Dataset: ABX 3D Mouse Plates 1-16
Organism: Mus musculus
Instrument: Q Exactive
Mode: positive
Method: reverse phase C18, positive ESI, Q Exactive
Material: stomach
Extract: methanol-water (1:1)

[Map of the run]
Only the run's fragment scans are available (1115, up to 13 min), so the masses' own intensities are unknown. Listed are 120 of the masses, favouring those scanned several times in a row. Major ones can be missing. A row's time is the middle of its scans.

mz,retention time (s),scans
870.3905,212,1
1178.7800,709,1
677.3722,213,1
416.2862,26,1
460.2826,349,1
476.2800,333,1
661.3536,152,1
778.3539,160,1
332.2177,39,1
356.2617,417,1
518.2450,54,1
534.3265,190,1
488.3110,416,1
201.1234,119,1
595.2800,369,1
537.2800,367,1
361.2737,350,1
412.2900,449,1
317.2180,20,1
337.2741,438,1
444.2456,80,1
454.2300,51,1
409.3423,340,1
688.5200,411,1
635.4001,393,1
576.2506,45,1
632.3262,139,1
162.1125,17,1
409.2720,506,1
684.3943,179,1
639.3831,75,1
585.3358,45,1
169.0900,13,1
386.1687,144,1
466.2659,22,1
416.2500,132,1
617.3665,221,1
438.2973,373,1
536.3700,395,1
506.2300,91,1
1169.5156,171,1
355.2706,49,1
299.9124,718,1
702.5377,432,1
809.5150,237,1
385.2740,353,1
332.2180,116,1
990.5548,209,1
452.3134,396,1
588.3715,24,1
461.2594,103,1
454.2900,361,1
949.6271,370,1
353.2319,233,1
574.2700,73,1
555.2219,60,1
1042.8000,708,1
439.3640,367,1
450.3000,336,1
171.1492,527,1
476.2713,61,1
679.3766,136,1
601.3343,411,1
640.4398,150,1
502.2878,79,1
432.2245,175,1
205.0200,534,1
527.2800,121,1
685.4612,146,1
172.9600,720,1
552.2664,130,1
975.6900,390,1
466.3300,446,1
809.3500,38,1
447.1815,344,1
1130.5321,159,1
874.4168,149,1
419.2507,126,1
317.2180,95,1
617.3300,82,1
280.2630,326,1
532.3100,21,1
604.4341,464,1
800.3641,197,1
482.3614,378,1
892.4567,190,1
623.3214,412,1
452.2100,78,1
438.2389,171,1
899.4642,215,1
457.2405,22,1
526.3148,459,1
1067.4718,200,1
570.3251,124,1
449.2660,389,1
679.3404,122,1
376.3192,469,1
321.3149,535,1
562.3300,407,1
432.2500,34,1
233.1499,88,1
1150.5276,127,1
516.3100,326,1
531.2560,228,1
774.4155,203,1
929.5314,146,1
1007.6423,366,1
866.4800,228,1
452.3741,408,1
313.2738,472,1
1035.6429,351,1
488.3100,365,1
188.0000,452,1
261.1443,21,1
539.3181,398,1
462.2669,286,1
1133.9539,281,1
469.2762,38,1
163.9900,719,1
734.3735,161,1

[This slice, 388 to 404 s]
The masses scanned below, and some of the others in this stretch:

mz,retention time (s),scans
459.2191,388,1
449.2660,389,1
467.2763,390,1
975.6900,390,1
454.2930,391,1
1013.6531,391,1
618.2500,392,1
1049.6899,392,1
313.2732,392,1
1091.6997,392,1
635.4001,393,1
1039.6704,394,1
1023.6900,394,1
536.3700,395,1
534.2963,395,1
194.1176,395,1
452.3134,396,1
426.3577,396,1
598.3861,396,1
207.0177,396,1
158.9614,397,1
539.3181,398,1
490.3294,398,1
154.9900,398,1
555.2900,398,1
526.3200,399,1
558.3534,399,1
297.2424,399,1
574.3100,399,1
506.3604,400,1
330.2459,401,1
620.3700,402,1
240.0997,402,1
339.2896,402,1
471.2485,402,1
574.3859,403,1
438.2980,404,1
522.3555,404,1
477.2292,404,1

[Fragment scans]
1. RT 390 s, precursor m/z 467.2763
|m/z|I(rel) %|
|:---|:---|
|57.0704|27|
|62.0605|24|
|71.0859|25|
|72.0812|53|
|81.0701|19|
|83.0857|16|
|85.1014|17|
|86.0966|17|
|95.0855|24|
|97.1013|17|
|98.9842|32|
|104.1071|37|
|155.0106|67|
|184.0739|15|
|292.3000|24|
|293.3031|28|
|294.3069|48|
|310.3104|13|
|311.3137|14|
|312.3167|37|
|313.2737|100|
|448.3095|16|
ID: Low-mass fragments fit 104.1071 C5H14NO+, 95.0855 C7H11+, 72.0812 C4H10N+, 71.0859 C5H11+, 57.0704 C4H9+. Formula: undetermined. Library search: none.

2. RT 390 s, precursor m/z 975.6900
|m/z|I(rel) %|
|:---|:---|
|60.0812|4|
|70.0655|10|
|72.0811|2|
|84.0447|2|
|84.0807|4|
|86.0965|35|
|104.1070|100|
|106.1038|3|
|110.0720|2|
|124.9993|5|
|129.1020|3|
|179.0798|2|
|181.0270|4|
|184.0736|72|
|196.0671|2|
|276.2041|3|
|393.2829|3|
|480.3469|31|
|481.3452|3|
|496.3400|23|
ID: Low-mass fragments fit 104.1070 C5H14NO+, 86.0965 C5H12N+, 70.0655 C4H8N+. Formula: undetermined. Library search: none.

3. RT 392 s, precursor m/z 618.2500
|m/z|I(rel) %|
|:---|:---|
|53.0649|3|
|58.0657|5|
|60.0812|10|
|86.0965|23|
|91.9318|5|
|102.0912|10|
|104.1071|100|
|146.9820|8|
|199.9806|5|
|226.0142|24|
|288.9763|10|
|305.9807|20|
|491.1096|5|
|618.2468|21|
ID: Low-mass fragments fit 104.1071 C5H14NO+, 86.0965 C5H12N+, 60.0812 C3H10N+. Candidate ion formulas, none certain: C22H46NNaO15P+, score 0.31. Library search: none.

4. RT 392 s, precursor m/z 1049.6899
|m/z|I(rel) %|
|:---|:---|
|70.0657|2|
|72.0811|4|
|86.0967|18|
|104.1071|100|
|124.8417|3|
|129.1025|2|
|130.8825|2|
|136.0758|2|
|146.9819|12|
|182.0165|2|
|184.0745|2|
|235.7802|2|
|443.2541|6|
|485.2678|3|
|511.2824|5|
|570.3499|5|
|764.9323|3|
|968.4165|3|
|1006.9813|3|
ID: Low-mass fragments fit 104.1071 C5H14NO+, 86.0967 C5H12N+. Formula: undetermined. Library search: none.

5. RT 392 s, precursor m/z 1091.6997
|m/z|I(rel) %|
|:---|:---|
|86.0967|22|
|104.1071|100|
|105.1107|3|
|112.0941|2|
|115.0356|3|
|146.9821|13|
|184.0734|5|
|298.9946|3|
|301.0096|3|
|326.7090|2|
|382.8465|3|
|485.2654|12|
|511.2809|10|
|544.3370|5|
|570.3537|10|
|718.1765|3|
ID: Tentatively the lipid LPC 20:3 (C28H52NO7P, [2M+H]+). This ion alone may not settle the call. (p = 0.63)

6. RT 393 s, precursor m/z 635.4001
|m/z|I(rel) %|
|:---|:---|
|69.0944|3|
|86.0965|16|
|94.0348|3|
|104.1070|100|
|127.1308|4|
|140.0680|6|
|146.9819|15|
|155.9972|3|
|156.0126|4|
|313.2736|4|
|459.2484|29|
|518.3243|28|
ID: Low-mass fragments fit 104.1070 C5H14NO+, 86.0965 C5H12N+. Formula: undetermined. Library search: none.

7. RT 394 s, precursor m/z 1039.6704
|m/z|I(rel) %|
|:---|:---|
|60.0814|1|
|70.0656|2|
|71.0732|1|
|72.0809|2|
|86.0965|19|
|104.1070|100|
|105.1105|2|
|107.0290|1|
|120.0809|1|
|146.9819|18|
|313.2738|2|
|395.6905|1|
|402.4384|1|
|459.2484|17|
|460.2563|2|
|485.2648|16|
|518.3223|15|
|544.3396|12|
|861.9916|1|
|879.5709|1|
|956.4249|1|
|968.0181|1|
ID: Probably LPC 18:2, C26H50NO7P, as [2M+H]+. This ion alone may not settle the call. (p = 0.87)

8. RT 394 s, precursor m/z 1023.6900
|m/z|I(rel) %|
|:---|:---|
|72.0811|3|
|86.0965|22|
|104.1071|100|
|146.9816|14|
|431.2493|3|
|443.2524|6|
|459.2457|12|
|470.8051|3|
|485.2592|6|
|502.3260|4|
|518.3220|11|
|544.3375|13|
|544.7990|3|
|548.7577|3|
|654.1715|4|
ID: Low-mass fragments fit 104.1071 C5H14NO+, 86.0965 C5H12N+. Formula: undetermined. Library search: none.

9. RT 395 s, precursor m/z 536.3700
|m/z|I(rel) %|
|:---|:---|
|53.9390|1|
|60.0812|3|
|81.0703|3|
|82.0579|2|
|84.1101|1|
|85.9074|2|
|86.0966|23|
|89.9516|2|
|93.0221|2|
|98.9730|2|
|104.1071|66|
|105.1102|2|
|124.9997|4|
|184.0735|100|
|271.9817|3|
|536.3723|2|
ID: Level 3: LPC 19:1 | C27H54NO7P | [M+H]+. Double-bond position and branching are not determined.

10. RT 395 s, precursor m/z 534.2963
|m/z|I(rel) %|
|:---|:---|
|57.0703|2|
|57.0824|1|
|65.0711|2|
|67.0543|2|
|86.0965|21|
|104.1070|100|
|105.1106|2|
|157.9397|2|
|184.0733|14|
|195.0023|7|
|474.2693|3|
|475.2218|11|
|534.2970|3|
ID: Mass differences fit C3H9N to 475.2218. Probably LPC 16:0, C24H50NO7P, as [M+K]+. (p = 0.81)

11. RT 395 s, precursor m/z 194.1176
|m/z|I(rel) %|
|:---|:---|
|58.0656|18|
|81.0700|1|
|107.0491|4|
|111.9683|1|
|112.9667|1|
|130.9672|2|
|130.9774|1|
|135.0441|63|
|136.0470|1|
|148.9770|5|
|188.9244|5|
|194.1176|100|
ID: Mass differences fit C3H9N to 135.0441. Tentatively (4-carboxyphenyl)methyl-trimethylazanium, C[N+](C)(C)Cc1ccc(C(=O)O)cc1 (C11H16NO2, [M]+). (p = 0.57).
Possible structures for C11H16NO2 [M]+ (probability): (4-carboxyphenyl)methyl-trimethylazanium, C[N+](C)(C)Cc1ccc(C(=O)O)cc1 57% | (3-carboxyphenyl)methyl-trimethylazanium, C[N+](C)(C)Cc1cccc(C(=O)O)c1 6% | something else 37%

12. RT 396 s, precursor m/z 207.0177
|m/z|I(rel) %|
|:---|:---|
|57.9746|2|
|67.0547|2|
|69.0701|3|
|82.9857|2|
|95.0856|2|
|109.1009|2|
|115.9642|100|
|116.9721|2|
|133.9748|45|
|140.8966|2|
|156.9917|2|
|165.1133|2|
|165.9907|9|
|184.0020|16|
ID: Reads as inorganic or metal-containing ion. This scan alone may not settle the call. (p = 0.78)

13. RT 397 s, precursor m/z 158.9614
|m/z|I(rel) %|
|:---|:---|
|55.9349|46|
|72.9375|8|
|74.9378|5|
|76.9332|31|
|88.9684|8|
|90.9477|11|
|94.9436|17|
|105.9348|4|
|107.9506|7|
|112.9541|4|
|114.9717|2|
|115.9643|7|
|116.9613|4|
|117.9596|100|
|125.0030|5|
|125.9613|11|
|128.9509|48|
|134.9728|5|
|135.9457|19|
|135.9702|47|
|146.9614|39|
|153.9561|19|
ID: Reads as salt cluster ion. (p = 0.80)

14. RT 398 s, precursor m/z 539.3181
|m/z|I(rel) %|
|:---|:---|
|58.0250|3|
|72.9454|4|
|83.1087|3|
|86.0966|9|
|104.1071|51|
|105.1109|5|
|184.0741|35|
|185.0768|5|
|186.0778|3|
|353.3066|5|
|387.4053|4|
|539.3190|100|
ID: Low-mass fragments fit 104.1071 C5H14NO+, 86.0966 C5H12N+. Formula: undetermined. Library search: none.

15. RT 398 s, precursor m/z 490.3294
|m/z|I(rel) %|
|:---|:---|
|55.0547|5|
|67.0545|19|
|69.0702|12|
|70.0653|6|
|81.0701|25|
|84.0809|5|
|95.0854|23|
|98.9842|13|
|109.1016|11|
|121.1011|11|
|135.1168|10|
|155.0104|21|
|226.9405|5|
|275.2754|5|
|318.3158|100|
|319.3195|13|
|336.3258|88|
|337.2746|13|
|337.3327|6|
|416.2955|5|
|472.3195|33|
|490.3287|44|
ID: Mass differences fit H2O to 472.3195. Tentatively the lipid LPE O-20:3 (C25H48NO6P, [M+H]+). (p = 0.86)

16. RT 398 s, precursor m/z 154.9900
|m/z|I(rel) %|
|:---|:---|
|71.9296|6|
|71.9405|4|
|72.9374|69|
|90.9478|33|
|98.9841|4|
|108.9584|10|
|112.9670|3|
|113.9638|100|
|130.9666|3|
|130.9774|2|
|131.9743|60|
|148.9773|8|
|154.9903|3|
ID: Reads as inorganic or metal-containing ion. (p = 0.80)

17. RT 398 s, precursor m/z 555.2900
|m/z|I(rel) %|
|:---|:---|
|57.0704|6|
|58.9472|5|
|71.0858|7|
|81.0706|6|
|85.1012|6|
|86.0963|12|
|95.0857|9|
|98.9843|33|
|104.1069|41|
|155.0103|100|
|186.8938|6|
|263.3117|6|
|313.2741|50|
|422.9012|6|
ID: Low-mass fragments fit 104.1069 C5H14NO+, 95.0857 C7H11+, 86.0963 C5H12N+, 85.1012 C6H13+, 71.0858 C5H11+. Formula: undetermined. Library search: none.

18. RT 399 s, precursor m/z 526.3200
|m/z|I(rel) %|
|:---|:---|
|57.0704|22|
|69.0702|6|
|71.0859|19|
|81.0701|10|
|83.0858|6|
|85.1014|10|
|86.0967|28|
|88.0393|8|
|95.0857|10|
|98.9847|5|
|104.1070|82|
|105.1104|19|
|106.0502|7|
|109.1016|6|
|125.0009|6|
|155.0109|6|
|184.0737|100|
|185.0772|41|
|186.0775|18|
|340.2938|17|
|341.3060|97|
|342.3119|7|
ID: Low-mass fragments fit 104.1070 C5H14NO+, 86.0967 C5H12N+, 81.0701 C6H9+, 71.0859 C5H11+, 57.0704 C4H9+. Formula: undetermined. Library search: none.

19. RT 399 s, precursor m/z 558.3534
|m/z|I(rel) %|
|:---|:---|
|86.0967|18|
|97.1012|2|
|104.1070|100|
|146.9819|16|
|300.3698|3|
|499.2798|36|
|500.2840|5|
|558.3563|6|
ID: Elutes with scan 9, and together they fit one molecule, C27H54NO7P, as [M+H]+ there and [M+Na]+ here. Mass differences fit C3H9N to 499.2798. Tentatively the lipid LPC 19:1 (C27H54NO7P, [M+Na]+). (p = 0.51)

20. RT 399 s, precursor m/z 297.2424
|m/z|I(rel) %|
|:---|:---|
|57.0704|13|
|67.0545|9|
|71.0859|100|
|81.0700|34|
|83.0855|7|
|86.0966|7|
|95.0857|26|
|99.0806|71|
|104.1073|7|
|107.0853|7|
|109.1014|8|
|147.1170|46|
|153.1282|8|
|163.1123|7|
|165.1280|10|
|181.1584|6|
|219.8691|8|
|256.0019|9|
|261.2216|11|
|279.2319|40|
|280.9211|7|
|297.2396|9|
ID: Mass differences fit H2O to 279.2319, 2 H2O to 261.2216. Tentatively the lipid FA 18:2;O (C18H32O3, [M+H]+). (p = 0.67)

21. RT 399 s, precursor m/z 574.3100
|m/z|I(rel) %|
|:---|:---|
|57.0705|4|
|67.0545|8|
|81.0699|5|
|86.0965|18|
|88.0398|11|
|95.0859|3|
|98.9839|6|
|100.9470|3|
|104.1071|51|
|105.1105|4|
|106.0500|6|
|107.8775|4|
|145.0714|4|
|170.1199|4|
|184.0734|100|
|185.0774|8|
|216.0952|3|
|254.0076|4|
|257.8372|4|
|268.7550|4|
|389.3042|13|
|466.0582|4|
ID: Ion formula probably C26H50NNaO9P+. This ion alone may not settle the call. (p = 0.73)

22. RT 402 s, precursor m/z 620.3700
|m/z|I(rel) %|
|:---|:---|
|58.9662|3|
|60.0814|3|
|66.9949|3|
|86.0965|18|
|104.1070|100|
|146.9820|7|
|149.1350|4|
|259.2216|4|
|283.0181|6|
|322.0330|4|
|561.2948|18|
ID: Mass differences fit C3H9N to 561.2948. Tentatively the lipid LPC 24:5 (C32H56NO7P, [M+Na]+). (p = 0.69)

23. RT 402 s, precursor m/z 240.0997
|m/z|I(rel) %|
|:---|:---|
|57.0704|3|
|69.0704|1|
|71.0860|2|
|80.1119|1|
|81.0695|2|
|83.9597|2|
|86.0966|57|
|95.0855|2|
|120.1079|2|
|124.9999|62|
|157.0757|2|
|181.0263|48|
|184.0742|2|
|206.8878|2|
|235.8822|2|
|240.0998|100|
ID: Mass differences fit C3H9N to 181.0263. [M]+ of C8H19NO5P; a weak lead is C[N+](C)(C)CCOP(=O)(O)OCCC=O or something close to it. (p = 0.50) Class: Organic phosphoric acids and derivatives.

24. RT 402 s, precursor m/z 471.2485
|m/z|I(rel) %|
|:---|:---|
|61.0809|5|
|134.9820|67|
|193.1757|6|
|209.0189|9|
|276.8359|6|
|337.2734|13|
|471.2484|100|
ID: Ion C22H41NaO7P+, likely [M+Na]+ of C22H41O7P; structure open. (p = 0.84). Class: Glycerophospholipids.
Possible structures for C22H41O7P [M+Na]+ (probability): CCCCCC=CCC=CCCCCCCCC(=O)OCC(O)COP(=O)(O)OC 45% | CCCCCC=CCC=CCCCCCCCC(=O)OC(CO)COP(=O)(O)OC (in silico) 5% | something else 50%

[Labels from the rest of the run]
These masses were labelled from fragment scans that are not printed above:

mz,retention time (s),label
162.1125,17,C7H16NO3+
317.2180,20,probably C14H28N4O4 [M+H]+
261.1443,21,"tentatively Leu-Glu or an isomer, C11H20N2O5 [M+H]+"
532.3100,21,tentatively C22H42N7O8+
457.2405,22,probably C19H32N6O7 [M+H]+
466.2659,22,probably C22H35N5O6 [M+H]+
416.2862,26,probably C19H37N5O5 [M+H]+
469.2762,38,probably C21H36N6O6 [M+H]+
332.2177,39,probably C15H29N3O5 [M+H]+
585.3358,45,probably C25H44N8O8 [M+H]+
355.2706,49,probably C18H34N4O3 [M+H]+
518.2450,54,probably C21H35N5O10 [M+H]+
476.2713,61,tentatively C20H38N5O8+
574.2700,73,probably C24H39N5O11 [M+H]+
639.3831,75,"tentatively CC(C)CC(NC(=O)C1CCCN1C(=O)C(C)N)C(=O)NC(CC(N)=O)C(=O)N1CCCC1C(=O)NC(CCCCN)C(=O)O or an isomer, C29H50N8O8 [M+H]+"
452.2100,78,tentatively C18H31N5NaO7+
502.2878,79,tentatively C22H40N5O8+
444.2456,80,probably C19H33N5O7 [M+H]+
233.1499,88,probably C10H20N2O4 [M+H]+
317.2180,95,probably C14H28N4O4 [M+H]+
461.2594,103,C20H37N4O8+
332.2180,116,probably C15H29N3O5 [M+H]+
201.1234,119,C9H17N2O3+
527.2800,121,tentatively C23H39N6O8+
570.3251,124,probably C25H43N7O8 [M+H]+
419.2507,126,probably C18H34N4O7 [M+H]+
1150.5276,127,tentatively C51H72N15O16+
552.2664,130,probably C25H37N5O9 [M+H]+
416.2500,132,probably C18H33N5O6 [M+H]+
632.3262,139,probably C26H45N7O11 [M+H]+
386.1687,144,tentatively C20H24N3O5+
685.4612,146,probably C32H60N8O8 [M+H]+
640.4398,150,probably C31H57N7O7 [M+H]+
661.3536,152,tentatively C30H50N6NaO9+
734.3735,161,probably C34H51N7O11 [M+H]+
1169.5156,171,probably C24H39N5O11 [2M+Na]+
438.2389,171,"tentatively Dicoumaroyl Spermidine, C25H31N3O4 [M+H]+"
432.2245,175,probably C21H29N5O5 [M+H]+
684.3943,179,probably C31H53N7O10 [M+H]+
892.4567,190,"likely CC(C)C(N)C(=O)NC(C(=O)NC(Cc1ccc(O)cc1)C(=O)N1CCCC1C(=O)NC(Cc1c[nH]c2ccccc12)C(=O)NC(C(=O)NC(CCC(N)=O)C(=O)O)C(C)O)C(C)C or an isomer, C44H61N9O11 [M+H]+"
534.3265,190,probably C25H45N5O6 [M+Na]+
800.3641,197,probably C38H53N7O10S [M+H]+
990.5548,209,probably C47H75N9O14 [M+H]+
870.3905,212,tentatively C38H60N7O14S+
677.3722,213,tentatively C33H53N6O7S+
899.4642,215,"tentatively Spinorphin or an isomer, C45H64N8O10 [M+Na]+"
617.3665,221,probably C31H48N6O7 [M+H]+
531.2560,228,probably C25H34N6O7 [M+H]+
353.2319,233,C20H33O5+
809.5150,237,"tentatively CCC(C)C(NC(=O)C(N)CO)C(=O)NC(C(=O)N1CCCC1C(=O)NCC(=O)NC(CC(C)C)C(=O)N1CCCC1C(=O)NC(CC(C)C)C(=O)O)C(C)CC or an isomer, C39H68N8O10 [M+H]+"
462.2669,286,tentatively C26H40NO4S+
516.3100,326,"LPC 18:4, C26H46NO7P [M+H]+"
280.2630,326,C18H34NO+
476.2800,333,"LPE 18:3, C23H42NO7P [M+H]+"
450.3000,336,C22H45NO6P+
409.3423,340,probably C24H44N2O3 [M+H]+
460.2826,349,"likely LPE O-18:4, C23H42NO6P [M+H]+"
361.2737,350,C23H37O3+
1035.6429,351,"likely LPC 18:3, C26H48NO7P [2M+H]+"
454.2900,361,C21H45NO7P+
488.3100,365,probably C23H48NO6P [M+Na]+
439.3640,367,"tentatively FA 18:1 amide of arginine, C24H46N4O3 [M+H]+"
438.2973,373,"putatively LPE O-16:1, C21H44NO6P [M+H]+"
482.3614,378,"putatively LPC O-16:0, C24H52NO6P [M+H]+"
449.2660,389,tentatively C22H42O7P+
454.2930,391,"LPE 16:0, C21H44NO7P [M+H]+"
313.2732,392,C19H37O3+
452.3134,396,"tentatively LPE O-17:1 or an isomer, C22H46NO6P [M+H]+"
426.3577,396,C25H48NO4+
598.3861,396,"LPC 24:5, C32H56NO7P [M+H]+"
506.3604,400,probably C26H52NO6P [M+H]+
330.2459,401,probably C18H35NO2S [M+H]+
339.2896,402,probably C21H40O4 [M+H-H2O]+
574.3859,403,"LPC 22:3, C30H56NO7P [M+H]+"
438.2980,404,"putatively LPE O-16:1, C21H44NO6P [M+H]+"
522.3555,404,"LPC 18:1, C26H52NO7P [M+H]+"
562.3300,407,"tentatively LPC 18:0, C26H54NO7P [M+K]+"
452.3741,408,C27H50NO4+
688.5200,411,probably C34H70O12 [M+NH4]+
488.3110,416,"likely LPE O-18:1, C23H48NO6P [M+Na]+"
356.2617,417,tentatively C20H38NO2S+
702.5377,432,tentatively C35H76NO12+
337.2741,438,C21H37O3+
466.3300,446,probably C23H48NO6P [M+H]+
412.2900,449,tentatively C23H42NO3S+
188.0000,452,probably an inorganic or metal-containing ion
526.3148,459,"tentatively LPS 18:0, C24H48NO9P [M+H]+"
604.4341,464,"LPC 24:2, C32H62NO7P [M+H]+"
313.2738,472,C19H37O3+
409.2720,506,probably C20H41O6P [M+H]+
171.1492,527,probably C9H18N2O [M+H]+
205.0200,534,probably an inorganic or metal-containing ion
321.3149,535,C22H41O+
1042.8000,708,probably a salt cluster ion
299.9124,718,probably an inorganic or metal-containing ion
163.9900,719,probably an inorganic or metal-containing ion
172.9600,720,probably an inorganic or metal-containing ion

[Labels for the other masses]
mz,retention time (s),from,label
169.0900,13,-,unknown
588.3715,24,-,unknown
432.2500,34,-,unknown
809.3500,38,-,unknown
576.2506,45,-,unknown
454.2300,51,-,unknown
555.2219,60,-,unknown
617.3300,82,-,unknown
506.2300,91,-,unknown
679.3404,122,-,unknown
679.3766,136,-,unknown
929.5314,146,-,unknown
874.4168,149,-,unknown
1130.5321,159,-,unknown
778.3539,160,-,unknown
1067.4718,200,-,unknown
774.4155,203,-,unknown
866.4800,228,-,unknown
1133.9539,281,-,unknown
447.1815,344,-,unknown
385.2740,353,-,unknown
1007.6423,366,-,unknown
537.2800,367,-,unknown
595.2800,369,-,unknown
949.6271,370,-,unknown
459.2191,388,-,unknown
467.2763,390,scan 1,unknown
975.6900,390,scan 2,unknown
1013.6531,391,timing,probably [2M+Na]+ of the molecule that gives 534.2963 (likely LPC 16:0)
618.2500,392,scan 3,unknown
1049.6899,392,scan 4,unknown
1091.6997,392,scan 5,"tentatively LPC 20:3, C28H52NO7P [2M+H]+"
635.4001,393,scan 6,unknown
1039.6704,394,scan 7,"likely LPC 18:2, C26H50NO7P [2M+H]+"
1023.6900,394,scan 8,unknown
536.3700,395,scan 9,"LPC 19:1, C27H54NO7P [M+H]+"
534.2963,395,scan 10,"likely LPC 16:0, C24H50NO7P [M+K]+"
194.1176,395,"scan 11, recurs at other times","tentatively (4-carboxyphenyl)methyl-trimethylazanium, C11H16NO2 [M]+, usually a lab contaminant (perhaps background, or a peak's tail)"
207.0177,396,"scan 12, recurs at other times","probably an inorganic or metal-containing ion (perhaps background, or a peak's tail)"
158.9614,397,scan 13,probably a salt cluster ion
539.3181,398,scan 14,unknown
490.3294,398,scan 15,"tentatively LPE O-20:3, C25H48NO6P [M+H]+"
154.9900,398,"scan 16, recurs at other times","probably an inorganic or metal-containing ion (perhaps background, or a peak's tail)"
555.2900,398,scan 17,unknown
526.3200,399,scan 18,unknown
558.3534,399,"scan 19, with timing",probably [M+Na]+ of the molecule that gives 536.3700 (LPC 19:1)
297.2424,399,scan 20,"tentatively FA 18:2;O, C18H32O3 [M+H]+"
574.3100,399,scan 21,tentatively C26H50NNaO9P+
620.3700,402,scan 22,"tentatively LPC 24:5, C32H56NO7P [M+Na]+"
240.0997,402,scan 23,"tentatively C[N+](C)(C)CCOP(=O)(O)OCCC=O or an isomer, C8H19NO5P [M]+"
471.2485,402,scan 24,probably C22H41O7P [M+Na]+
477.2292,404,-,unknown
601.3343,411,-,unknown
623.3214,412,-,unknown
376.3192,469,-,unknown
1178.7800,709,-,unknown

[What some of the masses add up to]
- At 395 s, 2 masses probably come from one molecule, LPC 19:1 (C27H54NO7P): 536.3700 [M+H]+ and 558.3534 [M+Na]+.
- At 395 s, 2 masses probably come from one molecule, likely LPC 16:0 (C24H50NO7P): 534.2963 [M+K]+ and 1013.6531 [2M+Na]+.